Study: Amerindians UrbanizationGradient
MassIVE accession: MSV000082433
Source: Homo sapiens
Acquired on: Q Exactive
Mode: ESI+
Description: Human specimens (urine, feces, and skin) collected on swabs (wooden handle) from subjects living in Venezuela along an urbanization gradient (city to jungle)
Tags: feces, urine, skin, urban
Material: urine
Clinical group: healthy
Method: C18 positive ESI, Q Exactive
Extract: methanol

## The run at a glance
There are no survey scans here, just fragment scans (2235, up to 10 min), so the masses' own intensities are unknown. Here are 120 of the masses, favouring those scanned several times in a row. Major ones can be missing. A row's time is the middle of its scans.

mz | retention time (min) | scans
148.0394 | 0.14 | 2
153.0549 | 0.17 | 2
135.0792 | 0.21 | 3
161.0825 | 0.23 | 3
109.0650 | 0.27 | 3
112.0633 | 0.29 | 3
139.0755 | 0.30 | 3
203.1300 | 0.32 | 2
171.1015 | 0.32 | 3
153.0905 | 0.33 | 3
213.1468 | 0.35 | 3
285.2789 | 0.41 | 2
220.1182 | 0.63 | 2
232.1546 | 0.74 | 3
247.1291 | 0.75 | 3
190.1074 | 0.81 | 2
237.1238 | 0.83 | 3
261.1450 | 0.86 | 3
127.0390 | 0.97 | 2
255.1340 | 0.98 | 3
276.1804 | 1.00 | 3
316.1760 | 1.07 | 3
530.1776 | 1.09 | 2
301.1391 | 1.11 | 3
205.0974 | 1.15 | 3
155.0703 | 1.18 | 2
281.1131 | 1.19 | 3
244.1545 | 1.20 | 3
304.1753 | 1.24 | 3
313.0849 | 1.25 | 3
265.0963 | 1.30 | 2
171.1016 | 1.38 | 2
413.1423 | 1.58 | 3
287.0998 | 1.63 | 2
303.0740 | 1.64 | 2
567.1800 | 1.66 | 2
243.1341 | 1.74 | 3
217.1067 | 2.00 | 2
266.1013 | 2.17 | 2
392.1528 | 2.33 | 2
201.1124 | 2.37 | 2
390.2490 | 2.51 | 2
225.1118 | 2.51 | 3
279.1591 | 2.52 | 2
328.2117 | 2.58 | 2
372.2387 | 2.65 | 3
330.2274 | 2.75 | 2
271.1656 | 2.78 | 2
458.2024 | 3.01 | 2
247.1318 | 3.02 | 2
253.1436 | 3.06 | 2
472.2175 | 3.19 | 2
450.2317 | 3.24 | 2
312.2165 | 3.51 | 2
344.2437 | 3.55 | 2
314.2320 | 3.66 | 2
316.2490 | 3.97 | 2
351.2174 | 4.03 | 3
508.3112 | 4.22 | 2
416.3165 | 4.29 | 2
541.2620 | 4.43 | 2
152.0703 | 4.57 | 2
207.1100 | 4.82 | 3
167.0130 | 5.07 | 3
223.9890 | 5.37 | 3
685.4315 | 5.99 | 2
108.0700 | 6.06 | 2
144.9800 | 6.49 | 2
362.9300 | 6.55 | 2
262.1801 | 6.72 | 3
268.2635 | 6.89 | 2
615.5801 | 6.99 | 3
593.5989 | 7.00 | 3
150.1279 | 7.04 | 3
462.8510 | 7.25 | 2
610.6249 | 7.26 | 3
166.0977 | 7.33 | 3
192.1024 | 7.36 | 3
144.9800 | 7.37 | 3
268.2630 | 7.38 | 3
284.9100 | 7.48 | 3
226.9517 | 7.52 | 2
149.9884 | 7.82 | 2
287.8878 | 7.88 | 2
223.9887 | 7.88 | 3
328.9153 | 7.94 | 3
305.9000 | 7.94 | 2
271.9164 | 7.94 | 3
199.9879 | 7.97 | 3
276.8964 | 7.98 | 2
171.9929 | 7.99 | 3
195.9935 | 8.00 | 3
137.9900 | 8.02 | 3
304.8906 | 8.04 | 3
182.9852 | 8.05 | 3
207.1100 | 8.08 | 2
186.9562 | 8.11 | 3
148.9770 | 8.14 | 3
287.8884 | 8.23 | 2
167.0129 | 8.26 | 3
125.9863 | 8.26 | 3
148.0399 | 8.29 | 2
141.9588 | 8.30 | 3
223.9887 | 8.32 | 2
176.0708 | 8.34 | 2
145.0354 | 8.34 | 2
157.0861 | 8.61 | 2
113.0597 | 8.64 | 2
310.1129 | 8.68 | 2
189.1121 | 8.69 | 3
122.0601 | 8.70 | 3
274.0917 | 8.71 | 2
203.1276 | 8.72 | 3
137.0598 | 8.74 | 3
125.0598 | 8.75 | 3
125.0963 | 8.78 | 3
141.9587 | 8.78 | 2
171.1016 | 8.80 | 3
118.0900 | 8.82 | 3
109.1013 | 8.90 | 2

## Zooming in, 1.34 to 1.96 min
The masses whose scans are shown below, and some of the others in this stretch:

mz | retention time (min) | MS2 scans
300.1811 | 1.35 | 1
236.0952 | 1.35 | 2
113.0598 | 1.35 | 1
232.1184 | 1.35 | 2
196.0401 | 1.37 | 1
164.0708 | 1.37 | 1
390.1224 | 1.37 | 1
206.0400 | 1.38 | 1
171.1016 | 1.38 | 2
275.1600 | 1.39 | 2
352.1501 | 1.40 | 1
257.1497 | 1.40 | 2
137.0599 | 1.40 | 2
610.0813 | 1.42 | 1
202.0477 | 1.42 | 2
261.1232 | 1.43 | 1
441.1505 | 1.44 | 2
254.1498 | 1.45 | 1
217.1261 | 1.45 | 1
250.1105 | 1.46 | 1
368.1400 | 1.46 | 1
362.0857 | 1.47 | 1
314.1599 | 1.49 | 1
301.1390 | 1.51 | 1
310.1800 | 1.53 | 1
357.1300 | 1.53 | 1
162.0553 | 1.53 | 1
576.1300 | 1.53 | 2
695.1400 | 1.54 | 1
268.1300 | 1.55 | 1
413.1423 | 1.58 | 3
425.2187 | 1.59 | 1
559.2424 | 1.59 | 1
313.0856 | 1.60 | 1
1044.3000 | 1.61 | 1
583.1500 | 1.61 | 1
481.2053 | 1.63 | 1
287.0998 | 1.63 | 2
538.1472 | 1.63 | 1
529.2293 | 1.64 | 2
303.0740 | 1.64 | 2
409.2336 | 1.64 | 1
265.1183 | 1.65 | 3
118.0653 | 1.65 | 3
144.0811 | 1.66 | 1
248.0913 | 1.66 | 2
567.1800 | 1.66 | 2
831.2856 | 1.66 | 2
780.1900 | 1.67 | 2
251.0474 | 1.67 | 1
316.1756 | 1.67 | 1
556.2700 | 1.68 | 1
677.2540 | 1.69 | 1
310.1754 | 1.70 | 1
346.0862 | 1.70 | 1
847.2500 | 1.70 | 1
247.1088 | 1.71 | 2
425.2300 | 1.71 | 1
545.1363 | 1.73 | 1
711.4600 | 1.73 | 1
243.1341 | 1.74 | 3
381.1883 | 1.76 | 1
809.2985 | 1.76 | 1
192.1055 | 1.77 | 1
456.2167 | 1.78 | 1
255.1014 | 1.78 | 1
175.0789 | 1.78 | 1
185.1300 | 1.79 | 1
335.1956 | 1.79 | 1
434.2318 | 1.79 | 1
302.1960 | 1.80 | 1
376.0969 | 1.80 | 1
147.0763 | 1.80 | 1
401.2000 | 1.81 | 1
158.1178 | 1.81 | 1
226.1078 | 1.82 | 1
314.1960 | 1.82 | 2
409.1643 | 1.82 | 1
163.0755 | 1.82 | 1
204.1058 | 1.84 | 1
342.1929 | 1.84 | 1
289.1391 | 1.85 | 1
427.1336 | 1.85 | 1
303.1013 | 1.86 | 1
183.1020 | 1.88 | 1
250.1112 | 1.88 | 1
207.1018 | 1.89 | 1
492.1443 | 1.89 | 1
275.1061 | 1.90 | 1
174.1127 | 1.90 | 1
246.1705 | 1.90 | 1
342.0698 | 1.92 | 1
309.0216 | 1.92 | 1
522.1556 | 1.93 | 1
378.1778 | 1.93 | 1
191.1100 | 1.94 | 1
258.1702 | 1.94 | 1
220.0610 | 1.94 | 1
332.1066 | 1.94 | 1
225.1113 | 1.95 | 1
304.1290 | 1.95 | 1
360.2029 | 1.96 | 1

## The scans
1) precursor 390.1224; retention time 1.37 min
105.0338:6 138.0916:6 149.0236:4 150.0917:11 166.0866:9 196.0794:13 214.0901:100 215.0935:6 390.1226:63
Mass differences fit C6H8O6 to 214.0901. Tentative formulas, best first: C16H24NO8S+ 0.51. Assuming C16H24NO8S+: assigned product ions: 214.0901 C10H16NO2S+, 196.0794 C10H14NOS+, 166.0866 C9H12NO2+, 150.0917 C9H12NO+, 149.0236 C8H5O3+, 105.0338 C7H5O+. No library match.

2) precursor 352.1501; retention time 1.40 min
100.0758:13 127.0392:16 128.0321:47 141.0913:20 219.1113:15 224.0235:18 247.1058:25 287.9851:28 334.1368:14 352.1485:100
Ion formula probably C14H23N3NaO6+. Confidence 0.60.
Peaks:
m/z 352.1485 C14H23N3NaO6+ (precursor)
m/z 334.1368 C14H21N3NaO5+ (loss of H2O)
m/z 247.1058 C11H16N2NaO3+
m/z 219.1113 C10H16N2NaO2+
m/z 141.0913 C8H13O2+
m/z 128.0321 C3H7NNaO3+
m/z 127.0392 C6H7O3+
m/z 100.0758 C5H10NO+

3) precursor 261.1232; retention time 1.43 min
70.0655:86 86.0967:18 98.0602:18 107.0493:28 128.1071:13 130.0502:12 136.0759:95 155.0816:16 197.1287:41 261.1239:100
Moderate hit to cyclo(tyrosyl-prolyl), O=C1C(Cc2ccc(O)cc2)N=C(O)C2CCCN12; C14H16N2O3 as [M+H]+. The formula is firmer than the structure.
Peaks:
m/z 261.1239 C14H17N2O3+ (precursor)
m/z 155.0816 C7H11N2O2+
m/z 136.0759 C8H10NO+
m/z 107.0493 C7H7O+
m/z 98.0602 C5H8NO+
m/z 70.0655 C4H8N+

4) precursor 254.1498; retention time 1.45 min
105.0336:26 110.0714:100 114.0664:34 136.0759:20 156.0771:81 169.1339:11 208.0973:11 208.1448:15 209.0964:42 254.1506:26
Ion C12H20N3O3+, likely [M+H]+ of C12H19N3O3; structure open. Confidence 0.99.
Peaks:
m/z 254.1506 C12H20N3O3+ (precursor)
m/z 208.1448 C11H18N3O+ (loss of CH2O2)
m/z 208.0973 C11H14NO3+ (loss of CH6N2)
m/z 169.1339 C9H17N2O+ (loss of C3H3NO2)
m/z 156.0771 C6H10N3O2+ (loss of C6H10O)
m/z 136.0759 C8H10NO+
m/z 114.0664 C4H8N3O+
m/z 110.0714 C5H8N3+
m/z 105.0336 C7H5O+

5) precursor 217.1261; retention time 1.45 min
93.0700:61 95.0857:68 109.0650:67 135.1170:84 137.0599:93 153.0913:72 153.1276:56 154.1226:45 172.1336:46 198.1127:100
Ion formula probably C10H18NO4+. What was isolated is the M+1 isotope of that ion. Confidence 0.79.

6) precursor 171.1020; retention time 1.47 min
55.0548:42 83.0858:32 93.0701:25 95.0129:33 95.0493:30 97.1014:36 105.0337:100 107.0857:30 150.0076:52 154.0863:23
The ion is C9H15O3+. Confidence 1.00.
Peaks:
m/z 107.0857 C8H11+ (loss of CH2O2 + H2O)
m/z 105.0337 C7H5O+
m/z 97.1014 C7H13+ (loss of C2H2O3)
m/z 95.0493 C6H7O+ (loss of C3H8O2)
m/z 93.0701 C7H9+ (loss of C2H6O3)
m/z 83.0858 C6H11+ (loss of C3H4O3)
m/z 55.0548 C4H7+

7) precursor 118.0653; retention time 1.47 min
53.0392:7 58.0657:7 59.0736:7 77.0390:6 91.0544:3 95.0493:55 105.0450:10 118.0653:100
Ion formula probably C8H8N+.

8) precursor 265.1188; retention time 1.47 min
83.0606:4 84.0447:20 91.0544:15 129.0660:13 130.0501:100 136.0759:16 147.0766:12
[M+H]+ of Phenylacetylglutamine (C13H16N2O4); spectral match. C(C(=O)NC(CCC(N)=O)C(=O)O)c1ccccc1.
Peaks:
m/z 147.0766 C5H11N2O3+
m/z 136.0759 C8H10NO+
m/z 130.0501 C5H8NO3+
m/z 129.0660 C5H9N2O2+
m/z 91.0544 C7H7+ benzyl/tropylium
m/z 84.0447 C4H6NO+
m/z 83.0606 C4H7N2+

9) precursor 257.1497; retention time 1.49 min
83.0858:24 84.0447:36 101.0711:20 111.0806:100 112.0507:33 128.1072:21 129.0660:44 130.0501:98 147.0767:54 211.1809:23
The ion is C12H21N2O4+. Confidence 1.00.
Peaks:
m/z 147.0767 C5H11N2O3+
m/z 130.0501 C5H8NO3+
m/z 129.0660 C5H9N2O2+
m/z 128.1072 C7H14NO+
m/z 111.0806 C7H11O+
m/z 101.0711 C4H9N2O+
m/z 84.0447 C4H6NO+
m/z 83.0858 C6H11+

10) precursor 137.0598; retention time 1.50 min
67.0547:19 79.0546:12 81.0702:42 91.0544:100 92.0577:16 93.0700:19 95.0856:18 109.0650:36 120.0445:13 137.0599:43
The ion is C8H9O2+. Confidence 1.00.
Peaks:
m/z 137.0599 C8H9O2+ (precursor)
m/z 109.0650 C7H9O+ (loss of CO)
m/z 93.0700 C7H9+ (loss of CO2)
m/z 91.0544 C7H7+ (loss of CH2O2)
m/z 81.0702 C6H9+ (loss of C2O2)
m/z 79.0546 C6H7+ (loss of C2H2O2)
m/z 67.0547 C5H7+ (loss of C3H2O2)

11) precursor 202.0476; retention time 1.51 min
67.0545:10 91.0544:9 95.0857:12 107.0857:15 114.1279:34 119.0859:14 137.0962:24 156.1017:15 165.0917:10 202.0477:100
Ion formula probably C9H9NNaO3+. Another ion of the same compound would help confirm this. Some main peaks are unassigned, so the spectrum may be mixed.

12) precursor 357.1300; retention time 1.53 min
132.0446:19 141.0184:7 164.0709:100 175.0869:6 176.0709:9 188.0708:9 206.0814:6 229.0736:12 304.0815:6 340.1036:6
Ion C15H21N2O8+, likely [M+NH4]+ of C15H17NO8; structure open. Confidence 0.98.
Candidates for C15H17NO8 [M+NH4]+, with the chance of each:
10% 6-Hydroxy-5-methoxyindole glucuronide, COc1cc2cc[nH]c2cc1OC1OC(C(=O)O)C(O)C(O)C1O
4% 5-Hydroxy-6-methoxyindole glucuronide, COc1cc2[nH]ccc2cc1OC1OC(C(=O)O)C(O)C(O)C1O
86% none of these
Peaks:
m/z 340.1036 C15H18NO8+ (loss of NH3)
m/z 304.0815 C15H14NO6+ (loss of 2 H2O + NH3)
m/z 229.0736 C13H11NO3+•
m/z 206.0814 C11H12NO3+
m/z 188.0708 C11H10NO2+
m/z 176.0709 C10H10NO2+
m/z 175.0869 C10H11N2O+
m/z 164.0709 C9H10NO2+
m/z 141.0184 C6H5O4+
m/z 132.0446 C8H6NO+

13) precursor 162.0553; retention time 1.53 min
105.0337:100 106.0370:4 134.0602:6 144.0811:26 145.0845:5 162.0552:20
The ion is C9H8NO2+. Confidence 1.00.
Peaks:
m/z 162.0552 C9H8NO2+ (precursor)
m/z 134.0602 C8H8NO+ (loss of CO)
m/z 105.0337 C7H5O+ (loss of C2H3NO)

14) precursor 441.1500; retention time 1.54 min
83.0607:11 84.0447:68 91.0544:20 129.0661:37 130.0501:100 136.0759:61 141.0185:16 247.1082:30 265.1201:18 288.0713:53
Ion C19H25N2O10+, likely [M+H]+ of C19H24N2O10; structure open. Confidence 0.98.
Candidates for C19H24N2O10 [M+H]+, with the chance of each:
13% NC(=O)CCC(NC(=O)Cc1ccccc1)C(=O)OC1OC(C(=O)O)C(O)C(O)C1O (in silico)
87% none of these
Peaks:
m/z 288.0713 C11H14NO8+
m/z 247.1082 C13H15N2O3+
m/z 141.0185 C6H5O4+
m/z 136.0759 C8H10NO+
m/z 130.0501 C5H8NO3+
m/z 129.0661 C5H9N2O2+
m/z 91.0544 C7H7+
m/z 84.0447 C4H6NO+
m/z 83.0607 C4H7N2+

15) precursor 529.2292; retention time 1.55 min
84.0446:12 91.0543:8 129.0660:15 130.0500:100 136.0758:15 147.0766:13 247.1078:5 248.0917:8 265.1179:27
The ion is C26H33N4O8+. Confidence 1.00. Likely class: Carboxylic acids and derivatives.
Peaks:
m/z 265.1179 C13H17N2O4+
m/z 248.0917 C13H14NO4+
m/z 247.1078 C13H15N2O3+
m/z 147.0766 C5H11N2O3+
m/z 136.0758 C8H10NO+
m/z 130.0500 C5H8NO3+
m/z 129.0660 C5H9N2O2+
m/z 91.0543 C7H7+
m/z 84.0446 C4H6NO+

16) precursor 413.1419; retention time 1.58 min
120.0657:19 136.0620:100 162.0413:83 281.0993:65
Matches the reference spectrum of N6-Threonylcarbamoyladenosine. Formula C15H20N6O8, ion [M+H]+, structure CC(O)C(NC(=O)Nc1ncnc2c1ncn2C1OC(CO)C(O)C1O)C(=O)O.
Peaks:
m/z 281.0993 C10H13N6O4+
m/z 162.0413 C6H4N5O+
m/z 136.0620 C5H6N5+ protonated adenine
m/z 120.0657 C4H10NO3+

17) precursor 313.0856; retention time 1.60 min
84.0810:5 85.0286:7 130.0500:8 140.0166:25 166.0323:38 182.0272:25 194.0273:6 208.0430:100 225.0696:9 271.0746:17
Likely Acetaminophen mercapturate, CC(=O)Nc1ccc(O)c(SCC(NC(C)=O)C(=O)O)c1 (C13H16N2O5S, [M+H]+). Confidence 0.75.
Candidates for C13H16N2O5S [M+H]+, with the chance of each:
75% Acetaminophen mercapturate, CC(=O)Nc1ccc(O)c(SCC(NC(C)=O)C(=O)O)c1
25% none of these
Peaks:
m/z 271.0746 C11H15N2O4S+ (loss of C2H2O)
m/z 225.0696 C10H13N2O2S+ (loss of C3H4O3)
m/z 208.0430 C10H10NO2S+
m/z 194.0273 C9H8NO2S+
m/z 182.0272 C8H8NO2S+
m/z 166.0323 C8H8NOS+
m/z 140.0166 C6H6NOS+
m/z 130.0500 C5H8NO3+
m/z 85.0286 C4H5O2+
m/z 84.0810 C5H10N+

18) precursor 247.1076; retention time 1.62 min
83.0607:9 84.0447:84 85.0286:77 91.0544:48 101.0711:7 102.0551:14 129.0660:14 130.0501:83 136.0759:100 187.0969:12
Best structure, with high confidence: Phenylacetylglutamine, NC(=O)CCC(NC(=O)Cc1ccccc1)C(=O)O (C13H16N2O4, [M+H-H2O]+). Confidence 0.90.
Candidates, with the chance of each:
90% Phenylacetylglutamine, NC(=O)CCC(NC(=O)Cc1ccccc1)C(=O)O as [M+H-H2O]+
7% Antineoplaston A10, O=C1CCC(NC(=O)Cc2ccccc2)C(=O)N1 as [M+H]+
3% none of these
Peaks:
m/z 136.0759 C8H10NO+
m/z 130.0501 C5H8NO3+
m/z 129.0660 C5H9N2O2+
m/z 102.0551 C4H8NO2+
m/z 101.0711 C4H9N2O+
m/z 91.0544 C7H7+ benzyl/tropylium
m/z 85.0286 C4H5O2+
m/z 84.0447 C4H6NO+
m/z 83.0607 C4H7N2+

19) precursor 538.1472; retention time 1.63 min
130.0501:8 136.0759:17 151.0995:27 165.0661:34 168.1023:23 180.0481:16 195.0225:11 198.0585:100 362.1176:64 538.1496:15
Ion formula probably C23H28N3O10S+. Confidence 0.58.
Peaks:
m/z 538.1496 C23H28N3O10S+ (precursor)
m/z 362.1176 C17H20N3O4S+
m/z 198.0585 C9H12NO2S+
m/z 180.0481 C9H10NOS+
m/z 168.1023 C9H14NO2+
m/z 165.0661 C8H9N2O2+
m/z 151.0995 C9H13NO+•
m/z 136.0759 C8H10NO+
m/z 130.0501 C5H8NO3+

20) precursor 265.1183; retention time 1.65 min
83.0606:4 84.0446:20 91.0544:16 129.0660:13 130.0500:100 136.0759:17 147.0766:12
Phenylacetylglutamine, C13H16N2O4, [M+H]+, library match (level 2). SMILES NC(=O)CCC(NC(=O)Cc1ccccc1)C(=O)O.
Peaks:
m/z 147.0766 C5H11N2O3+
m/z 136.0759 C8H10NO+
m/z 130.0500 C5H8NO3+
m/z 129.0660 C5H9N2O2+
m/z 91.0544 C7H7+ benzyl/tropylium
m/z 84.0446 C4H6NO+
m/z 83.0606 C4H7N2+

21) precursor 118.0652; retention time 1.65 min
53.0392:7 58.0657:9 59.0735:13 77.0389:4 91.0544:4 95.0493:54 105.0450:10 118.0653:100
Ion formula probably C8H8N+.

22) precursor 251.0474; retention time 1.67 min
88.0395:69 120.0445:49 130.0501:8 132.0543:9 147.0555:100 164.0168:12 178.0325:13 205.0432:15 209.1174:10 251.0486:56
Ion C11H11N2O3S+, likely [M+H]+ of C11H10N2O3S; structure open. Confidence 0.94.
Candidates for C11H10N2O3S [M+H]+, with the chance of each:
26% O=C(O)C1CSC2(N1)C(=O)Nc1ccccc12
9% O=C(O)C1CSC2Nc3ccccc3C(=O)N21 (in silico)
65% none of these
Peaks:
m/z 251.0486 C11H11N2O3S+ (precursor)
m/z 205.0432 C10H9N2OS+ (loss of CH2O2)
m/z 178.0325 C9H8NOS+ (loss of C2H3NO2)
m/z 164.0168 C8H6NOS+ (loss of C3H5NO2)
m/z 147.0555 C8H7N2O+
m/z 130.0501 C5H8NO3+
m/z 120.0445 C7H6NO+
m/z 88.0395 C3H6NO2+

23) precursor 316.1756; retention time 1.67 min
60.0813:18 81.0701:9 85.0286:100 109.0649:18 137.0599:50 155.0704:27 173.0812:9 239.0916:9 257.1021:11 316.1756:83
[M+H]+ of CAR 8:2;O2, C15H25NO6 (rule-based lipid annotation).
Peaks:
m/z 316.1756 C15H26NO6+ (precursor)
m/z 257.1021 C12H17O6+ (loss of C3H9N)
m/z 239.0916 C12H15O5+
m/z 173.0812 C8H13O4+
m/z 155.0704 C8H11O3+
m/z 137.0599 C8H9O2+
m/z 109.0649 C7H9O+
m/z 85.0286 C4H5O2+
m/z 81.0701 C6H9+
m/z 60.0813 C3H10N+

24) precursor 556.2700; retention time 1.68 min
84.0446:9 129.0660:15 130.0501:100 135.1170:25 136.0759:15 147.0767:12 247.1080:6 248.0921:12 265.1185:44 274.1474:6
Small ions: 147.0767 C5H11N2O3+, 136.0759 C8H10NO+, 135.1170 C10H15+, 130.0501 C5H8NO3+, 129.0660 C5H9N2O2+, 84.0446 C4H6NO+. Tentative formulas, best first: C26H42N3O8S+ 0.08. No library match.

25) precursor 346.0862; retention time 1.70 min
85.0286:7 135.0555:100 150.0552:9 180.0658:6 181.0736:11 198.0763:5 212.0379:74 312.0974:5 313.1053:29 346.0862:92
Ion C16H16N3O4S+, likely [M+H]+ of C16H15N3O4S; structure open. Confidence 0.98.
Candidates for C16H15N3O4S [M+H]+, with the chance of each:
19% COc1c(C(=O)O)cnc(CSc2nc3ccc(O)cc3[nH]2)c1C (in silico)
81% none of these
Peaks:
m/z 346.0862 C16H16N3O4S+ (precursor)
m/z 313.1053 C16H15N3O4+•
m/z 312.0974 C16H14N3O4+ (loss of H2S)
m/z 212.0379 C9H10NO3S+
m/z 198.0763 C9H12NO4+
m/z 181.0736 C9H11NO3+•
m/z 180.0658 C9H10NO3+
m/z 150.0552 C8H8NO2+
m/z 135.0555 C7H7N2O+
m/z 85.0286 C4H5O2+

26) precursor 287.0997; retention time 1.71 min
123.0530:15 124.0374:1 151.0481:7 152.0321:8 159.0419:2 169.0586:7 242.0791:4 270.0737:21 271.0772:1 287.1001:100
C13H16N2O4, seen as [M+Na]+. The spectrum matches Phenylacetylglutamine, NC(=O)CCC(NC(=O)Cc1ccccc1)C(=O)O (MSI level 2).
Peaks:
m/z 287.1001 C13H16N2NaO4+ (precursor)
m/z 270.0737 C13H13NNaO4+ (loss of NH3)
m/z 169.0586 C5H10N2NaO3+
m/z 152.0321 C5H7NNaO3+
m/z 151.0481 C5H8N2NaO2+
m/z 123.0530 C4H8N2NaO+

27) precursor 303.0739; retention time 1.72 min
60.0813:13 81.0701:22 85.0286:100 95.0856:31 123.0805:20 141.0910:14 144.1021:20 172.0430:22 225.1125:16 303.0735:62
Appears at about the same time as scan 26, and together they fit one molecule, C13H16N2O4, as [M+Na]+ there and [M+K]+ here. Likely Phenylacetylglutamine, NC(=O)CCC(NC(=O)Cc1ccccc1)C(=O)O (C13H16N2O4, [M+K]+). Confidence 0.83. Likely class: Carboxylic acids and derivatives. Another ion of the same compound would help confirm this.
Peaks:
m/z 303.0735 C13H16KN2O4+ (precursor)
m/z 144.1021 C7H14NO2+
m/z 141.0910 C8H13O2+
m/z 123.0805 C8H11O+
m/z 95.0856 C7H11+
m/z 85.0286 C4H5O2+
m/z 81.0701 C6H9+
m/z 60.0813 C3H10N+

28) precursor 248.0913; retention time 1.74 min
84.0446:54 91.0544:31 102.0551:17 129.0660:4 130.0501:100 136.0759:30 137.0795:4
[M+H-H2O]+ of C13H15NO5; a weak lead is N-Phenylacetylglutamic acid, O=C(O)CCC(NC(=O)Cc1ccccc1)C(=O)O or something close to it. Confidence 0.63.
Candidates for C13H15NO5 [M+H-H2O]+, with the chance of each:
45% N-Phenylacetylglutamic acid, O=C(O)CCC(NC(=O)Cc1ccccc1)C(=O)O
55% none of these
Peaks:
m/z 136.0759 C8H10NO+
m/z 130.0501 C5H8NO3+
m/z 102.0551 C4H8NO2+
m/z 91.0544 C7H7+
m/z 84.0446 C4H6NO+

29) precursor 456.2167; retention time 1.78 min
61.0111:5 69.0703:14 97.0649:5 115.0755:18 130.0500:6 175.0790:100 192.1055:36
Small ions: 130.0500 C5H8NO3+, 115.0755 C6H11O2+, 97.0649 C6H9O+, 69.0703 C5H9+. Tentative formulas, best first: C21H34N3O6S+ 0.46. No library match.

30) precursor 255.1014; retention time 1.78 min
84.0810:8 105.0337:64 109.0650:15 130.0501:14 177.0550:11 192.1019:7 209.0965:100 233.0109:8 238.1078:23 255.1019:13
Tentatively Ketoprofen, CC(C(=O)O)c1cccc(C(=O)c2ccccc2)c1 (C16H14O3, [M+H]+). Confidence 0.54.
Candidates for C16H14O3 [M+H]+, with the chance of each:
54% Ketoprofen, CC(C(=O)O)c1cccc(C(=O)c2ccccc2)c1
11% 1-(4-benzoylphenyl)-2-hydroxypropan-1-one, CC(O)C(=O)c1ccc(C(=O)c2ccccc2)cc1
5% 2-(4-methylphenyl)-3-oxo-3-phenylpropanoic acid, Cc1ccc(C(C(=O)O)C(=O)c2ccccc2)cc1
30% none of these
Peaks:
m/z 255.1019 C16H15O3+ (precursor)
m/z 209.0965 C15H13O+ (loss of CH2O2)
m/z 177.0550 C10H9O3+ (loss of C6H6)
m/z 109.0650 C7H9O+
m/z 105.0337 C7H5O+

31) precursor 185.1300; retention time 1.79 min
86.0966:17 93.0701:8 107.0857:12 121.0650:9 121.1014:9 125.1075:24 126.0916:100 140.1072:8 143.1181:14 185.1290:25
Small ions: 143.1181 C7H15N2O+, 140.1072 C8H14NO+, 126.0916 C7H12NO+, 125.1075 C7H13N2+, 121.1014 C9H13+, 107.0857 C8H11+, 93.0701 C7H9+, 86.0966 C5H12N+. Possible markers: 86.0966 (leucine or isoleucine immonium). No confident formula. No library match.

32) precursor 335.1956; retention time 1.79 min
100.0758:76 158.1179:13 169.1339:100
Ion C18H27N2O4+, likely [M+H]+ of C18H26N2O4; structure open. Confidence 0.75.
Peaks:
m/z 169.1339 C9H17N2O+
m/z 158.1179 C8H16NO2+
m/z 100.0758 C5H10NO+

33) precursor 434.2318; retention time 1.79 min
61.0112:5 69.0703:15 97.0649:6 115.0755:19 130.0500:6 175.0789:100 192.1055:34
Small ions: 130.0500 C5H8NO3+, 115.0755 C6H11O2+, 97.0649 C6H9O+, 69.0703 C5H9+. Tentative formulas, best first: C19H36N3O6S+ 0.44. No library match.

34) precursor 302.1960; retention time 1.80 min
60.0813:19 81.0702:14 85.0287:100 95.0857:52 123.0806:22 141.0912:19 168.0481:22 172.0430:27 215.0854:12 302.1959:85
Lipid: CAR 8:1;O (C15H27NO5, [M+H]+). The places of the oxygens and of any double bond are not determined.
Peaks:
m/z 302.1959 C15H28NO5+ (precursor)
m/z 141.0912 C8H13O2+
m/z 123.0806 C8H11O+
m/z 95.0857 C7H11+
m/z 85.0287 C4H5O2+
m/z 81.0702 C6H9+
m/z 60.0813 C3H10N+

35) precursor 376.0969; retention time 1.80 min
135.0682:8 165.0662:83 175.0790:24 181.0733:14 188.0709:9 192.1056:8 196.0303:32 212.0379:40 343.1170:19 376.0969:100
Ion C17H18N3O5S+, likely [M+H]+ of C17H17N3O5S; structure open. Confidence 0.90.
Peaks:
m/z 376.0969 C17H18N3O5S+ (precursor)
m/z 343.1170 C17H17N3O5+•
m/z 212.0379 C9H10NO3S+
m/z 188.0709 C11H10NO2+
m/z 181.0733 C9H11NO3+•
m/z 165.0662 C8H9N2O2+

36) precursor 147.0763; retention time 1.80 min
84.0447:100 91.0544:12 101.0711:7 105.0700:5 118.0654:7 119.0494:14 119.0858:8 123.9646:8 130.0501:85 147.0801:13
Likely Glutamine, NC(=O)CCC(N)C(=O)O (C5H10N2O3, [M+H]+). A better scan would help confirm this. Confidence 0.88.
Candidates for C5H10N2O3 [M+H]+, with the chance of each:
88% Glutamine, NC(=O)CCC(N)C(=O)O
12% none of these
Peaks:
m/z 130.0501 C5H8NO3+ (loss of NH3)
m/z 101.0711 C4H9N2O+ (loss of CH2O2)
m/z 84.0447 C4H6NO+ (loss of CH5NO2)

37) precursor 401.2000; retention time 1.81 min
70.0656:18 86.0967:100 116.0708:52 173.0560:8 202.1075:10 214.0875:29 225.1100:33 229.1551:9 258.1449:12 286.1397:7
Small ions: 173.0560 C6H9N2O4+, 116.0708 C5H10NO2+, 86.0967 C5H12N+, 70.0656 C4H8N+. Possible markers: 86.0967 (leucine or isoleucine immonium), 70.0656 (proline immonium). No confident formula. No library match.

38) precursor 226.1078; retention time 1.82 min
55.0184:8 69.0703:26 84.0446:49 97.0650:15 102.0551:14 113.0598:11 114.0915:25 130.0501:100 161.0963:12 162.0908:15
The ion is C11H16NO4+. Confidence 0.99.
Peaks:
m/z 162.0908 C10H12NO+ (loss of CH2O2 + H2O)
m/z 130.0501 C5H8NO3+ (loss of C6H8O)
m/z 114.0915 C6H12NO+
m/z 113.0598 C6H9O2+
m/z 102.0551 C4H8NO2+
m/z 97.0650 C6H9O+
m/z 84.0446 C4H6NO+
m/z 69.0703 C5H9+
m/z 55.0184 C3H3O+

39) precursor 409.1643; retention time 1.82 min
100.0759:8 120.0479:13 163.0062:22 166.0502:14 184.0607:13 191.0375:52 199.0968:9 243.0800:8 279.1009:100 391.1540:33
Ion C16H29N2O8S+, likely [M+H]+ of C16H28N2O8S; structure open. Confidence 0.95.
Peaks:
m/z 391.1540 C16H27N2O7S+ (loss of H2O)
m/z 279.1009 C10H19N2O5S+
m/z 243.0800 C10H15N2O3S+
m/z 199.0968 C10H15O4+
m/z 191.0375 C7H11O4S+
m/z 184.0607 C8H10NO4+
m/z 166.0502 C8H8NO3+
m/z 163.0062 C5H7O4S+
m/z 120.0479 C4H10NOS+
m/z 100.0759 C5H10NO+

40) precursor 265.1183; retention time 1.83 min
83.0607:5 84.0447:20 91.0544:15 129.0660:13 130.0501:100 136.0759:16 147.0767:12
Level 2: Phenylacetylglutamine | C13H16N2O4 | [M+H]+ | NC(=O)CCC(NC(=O)Cc1ccccc1)C(=O)O.
Peaks:
m/z 147.0767 C5H11N2O3+
m/z 136.0759 C8H10NO+
m/z 130.0501 C5H8NO3+
m/z 129.0660 C5H9N2O2+
m/z 91.0544 C7H7+ benzyl/tropylium
m/z 84.0447 C4H6NO+
m/z 83.0607 C4H7N2+

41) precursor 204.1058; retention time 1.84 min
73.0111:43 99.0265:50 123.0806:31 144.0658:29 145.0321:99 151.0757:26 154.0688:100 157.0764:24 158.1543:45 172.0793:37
Ion formula probably C9H18NO2S+. Confidence 0.55.
Peaks:
m/z 172.0793 C8H14NOS+ (loss of CH4O)
m/z 154.0688 C8H12NS+
m/z 145.0321 C6H9O2S+ (loss of C3H9N)
m/z 123.0806 C8H11O+
m/z 99.0265 C5H7S+
m/z 73.0111 C3H5S+

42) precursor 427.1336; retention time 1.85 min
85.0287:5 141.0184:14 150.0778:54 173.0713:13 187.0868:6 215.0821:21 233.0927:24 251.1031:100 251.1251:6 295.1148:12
Ion formula probably C18H23N2O10+. A better scan would help confirm this. Confidence 0.65.
Peaks:
m/z 295.1148 C10H19N2O8+
m/z 251.1031 C12H15N2O4+
m/z 233.0927 C12H13N2O3+
m/z 215.0821 C12H11N2O2+
m/z 187.0868 C11H11N2O+
m/z 173.0713 C10H9N2O+
m/z 141.0184 C6H5O4+
m/z 85.0287 C4H5O2+

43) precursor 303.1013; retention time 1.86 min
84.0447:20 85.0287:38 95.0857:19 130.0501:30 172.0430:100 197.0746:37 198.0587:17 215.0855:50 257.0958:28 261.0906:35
Ion C12H19N2O5S+, likely [M+H]+ of C12H18N2O5S; structure open. Confidence 0.88.
Peaks:
m/z 261.0906 C10H17N2O4S+ (loss of C2H2O)
m/z 257.0958 C11H17N2O3S+ (loss of CH2O2)
m/z 215.0855 C9H15N2O2S+ (loss of C3H4O3)
m/z 198.0587 C9H12NO2S+
m/z 197.0746 C9H13N2OS+
m/z 172.0430 C7H10NO2S+
m/z 130.0501 C5H8NO3+
m/z 95.0857 C7H11+
m/z 85.0287 C4H5O2+
m/z 84.0447 C4H6NO+

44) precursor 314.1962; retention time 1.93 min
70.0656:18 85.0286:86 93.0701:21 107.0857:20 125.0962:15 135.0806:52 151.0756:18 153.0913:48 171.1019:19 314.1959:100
[M+H]+ of CAR 9:2;O, C16H27NO5 (rule-based lipid annotation).
Peaks:
m/z 314.1959 C16H28NO5+ (precursor)
m/z 171.1019 C9H15O3+
m/z 153.0913 C9H13O2+
m/z 151.0756 C9H11O2+
m/z 135.0806 C9H11O+
m/z 125.0962 C8H13O+
m/z 107.0857 C8H11+
m/z 93.0701 C7H9+
m/z 85.0286 C4H5O2+
m/z 70.0656 C4H8N+

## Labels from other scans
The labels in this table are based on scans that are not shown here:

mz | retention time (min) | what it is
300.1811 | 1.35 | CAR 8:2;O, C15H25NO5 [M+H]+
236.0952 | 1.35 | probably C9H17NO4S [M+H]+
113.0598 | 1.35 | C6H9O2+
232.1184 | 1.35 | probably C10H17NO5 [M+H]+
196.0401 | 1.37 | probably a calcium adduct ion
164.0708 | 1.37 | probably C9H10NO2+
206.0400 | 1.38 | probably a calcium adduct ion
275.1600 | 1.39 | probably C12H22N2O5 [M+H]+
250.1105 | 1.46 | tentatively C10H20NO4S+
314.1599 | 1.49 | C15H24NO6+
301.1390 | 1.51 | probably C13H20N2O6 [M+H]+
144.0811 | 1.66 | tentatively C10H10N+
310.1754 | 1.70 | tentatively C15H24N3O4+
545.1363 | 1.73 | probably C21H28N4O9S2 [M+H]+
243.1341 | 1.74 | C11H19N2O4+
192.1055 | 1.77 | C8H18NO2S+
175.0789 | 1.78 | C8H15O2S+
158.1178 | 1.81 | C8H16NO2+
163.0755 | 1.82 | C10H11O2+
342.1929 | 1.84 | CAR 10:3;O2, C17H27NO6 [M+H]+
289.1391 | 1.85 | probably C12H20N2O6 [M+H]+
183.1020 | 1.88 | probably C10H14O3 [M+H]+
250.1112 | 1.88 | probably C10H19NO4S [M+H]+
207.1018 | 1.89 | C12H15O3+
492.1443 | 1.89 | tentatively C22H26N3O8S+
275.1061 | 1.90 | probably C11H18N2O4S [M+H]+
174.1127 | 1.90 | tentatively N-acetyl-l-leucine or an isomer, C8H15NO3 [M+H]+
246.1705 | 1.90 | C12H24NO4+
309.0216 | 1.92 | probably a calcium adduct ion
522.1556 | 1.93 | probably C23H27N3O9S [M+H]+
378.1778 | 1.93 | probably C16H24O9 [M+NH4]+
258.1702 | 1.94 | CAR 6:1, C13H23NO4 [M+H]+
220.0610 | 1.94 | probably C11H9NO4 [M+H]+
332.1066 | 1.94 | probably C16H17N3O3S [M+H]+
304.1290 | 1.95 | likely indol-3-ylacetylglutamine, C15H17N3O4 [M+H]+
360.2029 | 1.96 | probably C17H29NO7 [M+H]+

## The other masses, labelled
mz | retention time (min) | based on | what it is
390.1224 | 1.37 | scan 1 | unknown
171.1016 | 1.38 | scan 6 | C9H15O3+
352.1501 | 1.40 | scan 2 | tentatively C14H23N3NaO6+
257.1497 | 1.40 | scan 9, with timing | probably [M+H-H2O]+ of the molecule that gives 275.1600 (C12H22N2O5)
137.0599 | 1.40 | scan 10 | C8H9O2+
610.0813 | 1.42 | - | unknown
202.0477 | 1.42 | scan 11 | tentatively C9H9NNaO3+ (the spectrum may be mixed)
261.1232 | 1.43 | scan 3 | tentatively cyclo(tyrosyl-prolyl) or an isomer, C14H16N2O3 [M+H]+
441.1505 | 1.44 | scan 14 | probably C19H24N2O10 [M+H]+
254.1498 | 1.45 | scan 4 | probably C12H19N3O3 [M+H]+
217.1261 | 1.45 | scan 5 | perhaps an isotope peak of C10H18NO4+
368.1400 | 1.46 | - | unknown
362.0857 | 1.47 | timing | probably [M+Na]+ of the molecule that gives 357.1300 (C15H17NO8)
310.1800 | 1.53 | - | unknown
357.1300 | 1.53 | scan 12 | probably C15H17NO8 [M+NH4]+
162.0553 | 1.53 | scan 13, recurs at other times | C9H8NO2+ (perhaps background, or a peak's tail)
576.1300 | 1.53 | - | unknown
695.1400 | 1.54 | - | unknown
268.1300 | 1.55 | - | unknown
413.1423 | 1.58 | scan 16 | putatively N6-Threonylcarbamoyladenosine, C15H20N6O8 [M+H]+
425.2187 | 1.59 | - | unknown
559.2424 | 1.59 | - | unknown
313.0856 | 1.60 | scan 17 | likely Acetaminophen mercapturate, C13H16N2O5S [M+H]+
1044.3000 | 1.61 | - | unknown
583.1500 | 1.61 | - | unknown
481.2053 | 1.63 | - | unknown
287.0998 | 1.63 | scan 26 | putatively Phenylacetylglutamine, C13H16N2O4 [M+Na]+
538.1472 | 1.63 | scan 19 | tentatively C23H28N3O10S+
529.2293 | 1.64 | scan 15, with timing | probably [2M+H]+ of the molecule that gives 287.0998 (putatively Phenylacetylglutamine)
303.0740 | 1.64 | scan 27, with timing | probably [M+K]+ of the molecule that gives 287.0998 (putatively Phenylacetylglutamine)
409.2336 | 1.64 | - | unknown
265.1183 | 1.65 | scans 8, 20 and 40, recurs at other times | putatively Phenylacetylglutamine, C13H16N2O4 [M+H]+ (perhaps background, or a peak's tail)
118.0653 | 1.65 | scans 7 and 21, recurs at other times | tentatively C8H8N+ (perhaps background, or a peak's tail)
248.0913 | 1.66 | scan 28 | tentatively N-Phenylacetylglutamic acid or an isomer, C13H15NO5 [M+H-H2O]+
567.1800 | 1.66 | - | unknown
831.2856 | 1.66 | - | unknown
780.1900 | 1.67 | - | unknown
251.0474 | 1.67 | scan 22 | probably C11H10N2O3S [M+H]+
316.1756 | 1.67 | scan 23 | CAR 8:2;O2, C15H25NO6 [M+H]+
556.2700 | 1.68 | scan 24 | unknown
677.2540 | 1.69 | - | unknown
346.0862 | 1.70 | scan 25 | probably C16H15N3O4S [M+H]+
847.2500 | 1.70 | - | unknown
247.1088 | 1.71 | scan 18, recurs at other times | Phenylacetylglutamine, C13H16N2O4 [M+H-H2O]+ (perhaps background, or a peak's tail)
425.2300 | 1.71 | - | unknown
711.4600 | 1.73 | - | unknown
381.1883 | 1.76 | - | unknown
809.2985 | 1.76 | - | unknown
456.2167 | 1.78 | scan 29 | unknown
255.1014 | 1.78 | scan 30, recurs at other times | tentatively Ketoprofen, C16H14O3 [M+H]+ (perhaps background, or a peak's tail)
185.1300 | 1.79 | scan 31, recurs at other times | unknown (perhaps background, or a peak's tail)
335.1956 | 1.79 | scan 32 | probably C18H26N2O4 [M+H]+
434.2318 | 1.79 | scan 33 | unknown
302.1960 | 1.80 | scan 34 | CAR 8:1;O, C15H27NO5 [M+H]+
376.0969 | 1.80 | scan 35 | probably C17H17N3O5S [M+H]+
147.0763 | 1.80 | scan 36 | likely Glutamine, C5H10N2O3 [M+H]+
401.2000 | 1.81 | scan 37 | unknown
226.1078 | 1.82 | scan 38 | C11H16NO4+
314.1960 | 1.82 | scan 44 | CAR 9:2;O, C16H27NO5 [M+H]+
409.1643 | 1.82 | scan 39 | probably C16H28N2O8S [M+H]+
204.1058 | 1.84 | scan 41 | tentatively C9H18NO2S+
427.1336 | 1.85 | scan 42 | tentatively C18H23N2O10+
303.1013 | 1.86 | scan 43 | probably C12H18N2O5S [M+H]+
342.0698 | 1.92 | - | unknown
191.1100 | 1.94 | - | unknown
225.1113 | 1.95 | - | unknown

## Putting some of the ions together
- At 1.39 min, 2 masses probably come from one molecule, C12H22N2O5: 275.1600 [M+H]+ and 257.1497 [M+H-H2O]+.
- At 1.53 min, 2 masses probably come from one molecule, C15H17NO8: 357.1300 [M+NH4]+ and 362.0857 [M+Na]+.
- At 1.63 min, 3 masses probably come from one molecule, putatively Phenylacetylglutamine (C13H16N2O4): 287.0998 [M+Na]+, 303.0740 [M+K]+ and 529.2293 [2M+H]+.